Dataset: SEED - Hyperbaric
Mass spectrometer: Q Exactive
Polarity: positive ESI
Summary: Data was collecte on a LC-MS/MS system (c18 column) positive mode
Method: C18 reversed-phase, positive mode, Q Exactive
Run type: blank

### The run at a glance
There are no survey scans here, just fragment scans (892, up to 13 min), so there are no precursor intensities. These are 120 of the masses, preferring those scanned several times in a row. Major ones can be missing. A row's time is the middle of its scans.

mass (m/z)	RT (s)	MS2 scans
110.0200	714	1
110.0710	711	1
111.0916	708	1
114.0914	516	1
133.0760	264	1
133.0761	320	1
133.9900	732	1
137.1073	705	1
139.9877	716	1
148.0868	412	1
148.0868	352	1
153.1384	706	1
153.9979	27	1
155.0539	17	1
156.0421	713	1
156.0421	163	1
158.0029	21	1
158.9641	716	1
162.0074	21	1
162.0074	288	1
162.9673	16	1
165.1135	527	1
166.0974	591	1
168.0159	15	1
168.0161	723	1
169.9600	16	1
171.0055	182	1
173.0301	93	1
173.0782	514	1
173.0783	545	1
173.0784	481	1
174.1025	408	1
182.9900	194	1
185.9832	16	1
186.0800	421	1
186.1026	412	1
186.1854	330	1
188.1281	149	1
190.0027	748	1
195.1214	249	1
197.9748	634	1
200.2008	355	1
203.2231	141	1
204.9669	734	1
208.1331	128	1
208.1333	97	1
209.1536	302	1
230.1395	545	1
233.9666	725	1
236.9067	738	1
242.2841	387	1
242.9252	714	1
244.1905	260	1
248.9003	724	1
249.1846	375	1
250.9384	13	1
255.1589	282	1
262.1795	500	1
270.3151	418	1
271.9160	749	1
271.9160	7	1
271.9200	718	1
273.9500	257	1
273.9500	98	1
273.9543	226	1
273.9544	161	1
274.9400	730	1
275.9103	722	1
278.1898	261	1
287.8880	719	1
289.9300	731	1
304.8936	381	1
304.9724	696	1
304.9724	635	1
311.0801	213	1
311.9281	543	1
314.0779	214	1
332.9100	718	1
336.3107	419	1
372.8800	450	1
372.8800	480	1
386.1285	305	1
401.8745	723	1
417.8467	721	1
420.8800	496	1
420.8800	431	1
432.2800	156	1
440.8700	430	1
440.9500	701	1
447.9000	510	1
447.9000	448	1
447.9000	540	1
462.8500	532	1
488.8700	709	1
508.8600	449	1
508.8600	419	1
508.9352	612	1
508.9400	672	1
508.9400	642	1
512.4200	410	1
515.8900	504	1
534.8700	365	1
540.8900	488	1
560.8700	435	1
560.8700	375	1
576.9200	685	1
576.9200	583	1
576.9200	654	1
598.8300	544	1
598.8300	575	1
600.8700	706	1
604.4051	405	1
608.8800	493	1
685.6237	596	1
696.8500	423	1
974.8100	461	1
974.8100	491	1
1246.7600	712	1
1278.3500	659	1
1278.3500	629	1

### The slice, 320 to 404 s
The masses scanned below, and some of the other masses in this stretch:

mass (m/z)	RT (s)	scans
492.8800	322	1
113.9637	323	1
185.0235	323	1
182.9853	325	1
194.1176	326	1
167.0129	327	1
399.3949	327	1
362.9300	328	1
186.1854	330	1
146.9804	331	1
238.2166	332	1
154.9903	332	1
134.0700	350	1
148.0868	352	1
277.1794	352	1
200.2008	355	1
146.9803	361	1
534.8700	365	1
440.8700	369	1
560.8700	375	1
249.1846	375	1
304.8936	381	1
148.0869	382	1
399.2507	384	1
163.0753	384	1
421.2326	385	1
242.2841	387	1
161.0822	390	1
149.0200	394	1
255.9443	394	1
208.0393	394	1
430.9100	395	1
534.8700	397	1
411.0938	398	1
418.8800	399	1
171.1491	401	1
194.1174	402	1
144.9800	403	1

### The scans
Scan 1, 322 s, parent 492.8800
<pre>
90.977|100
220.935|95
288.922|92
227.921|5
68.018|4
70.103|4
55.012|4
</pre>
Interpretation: Reads as inorganic or metal-containing ion.

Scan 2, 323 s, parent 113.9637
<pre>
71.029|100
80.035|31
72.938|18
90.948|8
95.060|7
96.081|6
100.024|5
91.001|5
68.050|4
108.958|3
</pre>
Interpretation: Not annotated.

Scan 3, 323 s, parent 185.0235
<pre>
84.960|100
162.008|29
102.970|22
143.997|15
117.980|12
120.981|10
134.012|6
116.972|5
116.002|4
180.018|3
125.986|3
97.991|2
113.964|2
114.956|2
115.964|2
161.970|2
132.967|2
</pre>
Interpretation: Probably not a sample metabolite as such: calcium adduct ion, CaC5H9N2O3+.

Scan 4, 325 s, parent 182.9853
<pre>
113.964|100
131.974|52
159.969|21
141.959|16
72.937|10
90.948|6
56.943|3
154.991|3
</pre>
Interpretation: Reads as inorganic or metal-containing ion.

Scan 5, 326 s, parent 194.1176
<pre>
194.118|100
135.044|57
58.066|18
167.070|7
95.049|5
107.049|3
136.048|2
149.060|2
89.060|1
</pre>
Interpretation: Tentatively (4-carboxyphenyl)methyl-trimethylazanium, C[N+](C)(C)Cc1ccc(C(=O)O)cc1 (C11H16NO2, [M]+).
Peak formulas, by exact mass: 194.118 precursor; 135.044 C8H7O2+ loss of C3H9N; 107.049 C7H7O+ loss of C4H9NO; 95.049 C6H7O+ loss of C5H9NO; 58.066 C3H8N+
Chance of each structure for C11H16NO2 [M]+: 0.56 (4-carboxyphenyl)methyl-trimethylazanium, C[N+](C)(C)Cc1ccc(C(=O)O)cc1; 0.06 (3-carboxyphenyl)methyl-trimethylazanium, C[N+](C)(C)Cc1cccc(C(=O)O)c1; 0.38 not listed

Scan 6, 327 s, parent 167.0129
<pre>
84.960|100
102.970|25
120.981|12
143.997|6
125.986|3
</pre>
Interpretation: Reads as inorganic or metal-containing ion.

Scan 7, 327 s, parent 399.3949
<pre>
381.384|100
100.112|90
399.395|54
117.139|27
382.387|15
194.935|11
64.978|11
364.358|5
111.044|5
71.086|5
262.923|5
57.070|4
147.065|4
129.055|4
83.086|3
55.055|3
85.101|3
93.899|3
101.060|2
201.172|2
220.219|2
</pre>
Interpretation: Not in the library, but it fragments like 3-hydroxyoctadecanoyl amylamine (CCCCCCCCCCCCCCCC(O)CC(=O)NCCCCC) offset by +29.0265 = +CH3N. Likely C24H50N2O2, observed as [M+H]+. The link is tentative.
Peak formulas, by exact mass: 399.395 precursor; 381.384 C24H49N2O+ loss of H2O; 117.139 C6H17N2+; 100.112 C6H14N+; 85.101 C6H13+; 83.086 C6H11+; 71.086 C5H11+; 57.070 C4H9+; 55.055 C4H7+

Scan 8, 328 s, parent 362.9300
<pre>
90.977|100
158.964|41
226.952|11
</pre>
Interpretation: Reads as salt cluster ion.

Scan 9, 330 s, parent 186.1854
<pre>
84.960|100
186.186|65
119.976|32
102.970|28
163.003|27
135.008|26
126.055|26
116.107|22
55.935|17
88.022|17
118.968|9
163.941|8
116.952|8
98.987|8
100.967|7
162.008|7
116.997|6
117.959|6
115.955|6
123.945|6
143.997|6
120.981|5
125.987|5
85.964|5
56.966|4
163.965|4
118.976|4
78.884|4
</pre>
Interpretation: Likely formula C11H23NO ([M+H]+, ion C11H24NO+). Much of the strong signal is not assigned to this ion.

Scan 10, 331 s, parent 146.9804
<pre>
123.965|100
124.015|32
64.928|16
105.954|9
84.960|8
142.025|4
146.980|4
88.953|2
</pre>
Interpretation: Reads as inorganic or metal-containing ion. A better scan would help confirm this.

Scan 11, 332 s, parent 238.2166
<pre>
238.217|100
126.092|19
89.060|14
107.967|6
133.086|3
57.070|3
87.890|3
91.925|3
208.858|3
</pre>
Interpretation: Ion formula probably C15H28NO+.

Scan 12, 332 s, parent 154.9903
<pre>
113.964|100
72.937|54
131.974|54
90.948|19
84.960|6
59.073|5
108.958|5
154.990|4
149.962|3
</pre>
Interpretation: Reads as inorganic or metal-containing ion.

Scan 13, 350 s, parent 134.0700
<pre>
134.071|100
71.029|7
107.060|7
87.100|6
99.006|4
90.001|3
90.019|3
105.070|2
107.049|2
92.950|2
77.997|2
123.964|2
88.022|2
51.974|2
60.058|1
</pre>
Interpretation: Neutral losses: HCN to 107.060.

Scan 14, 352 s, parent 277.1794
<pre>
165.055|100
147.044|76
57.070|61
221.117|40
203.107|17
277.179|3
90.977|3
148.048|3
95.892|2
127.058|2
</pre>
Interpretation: Composition C17H25O3+; not identified further. Likely class: Cinnamic acids and derivatives.
Peak formulas, by exact mass: 277.179 precursor; 221.117 C13H17O3+ loss of C4H8; 203.107 C13H15O2+ loss of C4H10O; 165.055 C9H9O3+; 147.044 C9H7O2+; 57.070 C4H9+

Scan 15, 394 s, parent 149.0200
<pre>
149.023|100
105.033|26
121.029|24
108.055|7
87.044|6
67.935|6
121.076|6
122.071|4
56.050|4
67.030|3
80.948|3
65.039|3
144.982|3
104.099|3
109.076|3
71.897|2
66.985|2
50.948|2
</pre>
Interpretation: Unassigned.

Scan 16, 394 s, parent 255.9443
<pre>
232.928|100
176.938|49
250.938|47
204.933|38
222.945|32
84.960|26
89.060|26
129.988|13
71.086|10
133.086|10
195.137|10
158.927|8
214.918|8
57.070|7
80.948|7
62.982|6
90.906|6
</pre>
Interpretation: Reads as inorganic or metal-containing ion.

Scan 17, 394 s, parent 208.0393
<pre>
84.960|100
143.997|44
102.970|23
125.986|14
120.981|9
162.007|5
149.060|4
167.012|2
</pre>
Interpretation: Probably not a sample metabolite as such: calcium adduct ion, CaC7H10N3O2+.

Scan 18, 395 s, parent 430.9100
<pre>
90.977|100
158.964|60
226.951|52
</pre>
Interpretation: Reads as salt cluster ion.

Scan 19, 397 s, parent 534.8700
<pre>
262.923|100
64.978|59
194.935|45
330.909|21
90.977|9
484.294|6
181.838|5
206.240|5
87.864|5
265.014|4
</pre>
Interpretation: Reads as inorganic or metal-containing ion.

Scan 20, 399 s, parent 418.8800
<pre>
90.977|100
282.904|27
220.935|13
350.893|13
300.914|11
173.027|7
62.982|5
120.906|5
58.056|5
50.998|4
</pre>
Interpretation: Reads as inorganic or metal-containing ion.

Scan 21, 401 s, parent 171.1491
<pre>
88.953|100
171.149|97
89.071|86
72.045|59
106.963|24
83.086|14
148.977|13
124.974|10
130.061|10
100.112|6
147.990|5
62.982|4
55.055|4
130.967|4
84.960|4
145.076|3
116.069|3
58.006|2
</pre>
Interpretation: Likely formula C9H18N2O ([M+H]+, ion C9H19N2O+).
Peak formulas, by exact mass: 171.149 precursor; 100.112 C6H14N+ loss of C3H5NO; 89.071 C3H9N2O+ loss of C6H10; 83.086 C6H11+ loss of C3H8N2O; 72.045 C3H6NO+ loss of C6H13N
Chance of each structure for C9H18N2O [M+H]+: 0.31 3-Cyclohexyl-1,1-dimethylurea, CN(C)C(=O)NC1CCCCC1; 0.04 1-Cyclohexyl-3-ethylurea, CCNC(=O)NC1CCCCC1; 0.65 not listed

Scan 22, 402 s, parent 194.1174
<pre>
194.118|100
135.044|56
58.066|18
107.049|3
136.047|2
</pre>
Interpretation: Tentatively (4-carboxyphenyl)methyl-trimethylazanium, C[N+](C)(C)Cc1ccc(C(=O)O)cc1 (C11H16NO2, [M]+).
Peak formulas, by exact mass: 194.118 precursor; 135.044 C8H7O2+ loss of C3H9N; 107.049 C7H7O+ loss of C4H9NO; 58.066 C3H8N+
Chance of each structure for C11H16NO2 [M]+: 0.58 (4-carboxyphenyl)methyl-trimethylazanium, C[N+](C)(C)Cc1ccc(C(=O)O)cc1; 0.06 (3-carboxyphenyl)methyl-trimethylazanium, C[N+](C)(C)Cc1cccc(C(=O)O)c1; 0.36 not listed

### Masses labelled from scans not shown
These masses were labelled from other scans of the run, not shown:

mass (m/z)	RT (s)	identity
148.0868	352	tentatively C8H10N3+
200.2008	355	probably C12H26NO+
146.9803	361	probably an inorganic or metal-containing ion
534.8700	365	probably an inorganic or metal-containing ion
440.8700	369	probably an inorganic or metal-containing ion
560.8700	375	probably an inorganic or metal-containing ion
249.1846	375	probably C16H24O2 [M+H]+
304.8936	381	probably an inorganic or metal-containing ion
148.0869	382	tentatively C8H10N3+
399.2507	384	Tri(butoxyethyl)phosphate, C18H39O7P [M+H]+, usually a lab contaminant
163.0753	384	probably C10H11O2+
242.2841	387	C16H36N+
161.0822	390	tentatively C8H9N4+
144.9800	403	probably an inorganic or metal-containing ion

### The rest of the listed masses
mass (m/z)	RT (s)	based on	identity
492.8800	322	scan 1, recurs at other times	probably an inorganic or metal-containing ion (perhaps background, or a peak's tail)
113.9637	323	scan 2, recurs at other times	unassigned (perhaps background, or a peak's tail)
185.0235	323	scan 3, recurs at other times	probably a calcium adduct ion (perhaps background, or a peak's tail)
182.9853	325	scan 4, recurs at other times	probably an inorganic or metal-containing ion (perhaps background, or a peak's tail)
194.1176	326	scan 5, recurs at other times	tentatively (4-carboxyphenyl)methyl-trimethylazanium, C11H16NO2 [M]+, usually a lab contaminant (perhaps background, or a peak's tail)
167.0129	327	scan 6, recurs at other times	probably an inorganic or metal-containing ion (perhaps background, or a peak's tail)
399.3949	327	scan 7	probably C24H50N2O2 [M+H]+
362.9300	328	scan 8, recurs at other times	probably a salt cluster ion (perhaps background, or a peak's tail)
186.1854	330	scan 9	probably C11H23NO [M+H]+ (the spectrum may be mixed)
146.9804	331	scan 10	probably an inorganic or metal-containing ion
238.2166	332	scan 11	tentatively C15H28NO+
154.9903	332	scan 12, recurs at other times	probably an inorganic or metal-containing ion (perhaps background, or a peak's tail)
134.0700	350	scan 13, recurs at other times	unassigned (perhaps background, or a peak's tail)
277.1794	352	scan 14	C17H25O3+
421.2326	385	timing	probably [M+Na]+ of the molecule that gives 399.2507 (Tri(butoxyethyl)phosphate), usually a lab contaminant
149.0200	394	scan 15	unassigned
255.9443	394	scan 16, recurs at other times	probably an inorganic or metal-containing ion (perhaps background, or a peak's tail)
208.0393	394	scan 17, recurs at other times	probably a calcium adduct ion (perhaps background, or a peak's tail)
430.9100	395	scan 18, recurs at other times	probably a salt cluster ion (perhaps background, or a peak's tail)
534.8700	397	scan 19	probably an inorganic or metal-containing ion
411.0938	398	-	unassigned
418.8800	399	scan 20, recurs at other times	probably an inorganic or metal-containing ion (perhaps background, or a peak's tail)
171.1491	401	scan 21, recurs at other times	probably C9H18N2O [M+H]+ (perhaps background, or a peak's tail)
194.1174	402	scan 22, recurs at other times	tentatively (4-carboxyphenyl)methyl-trimethylazanium, C11H16NO2 [M]+, usually a lab contaminant (perhaps background, or a peak's tail)

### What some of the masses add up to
- At 384 s, 2 masses probably come from one molecule, Tri(butoxyethyl)phosphate (C18H39O7P), usually a lab contaminant: 399.2507 [M+H]+ and 421.2326 [M+Na]+.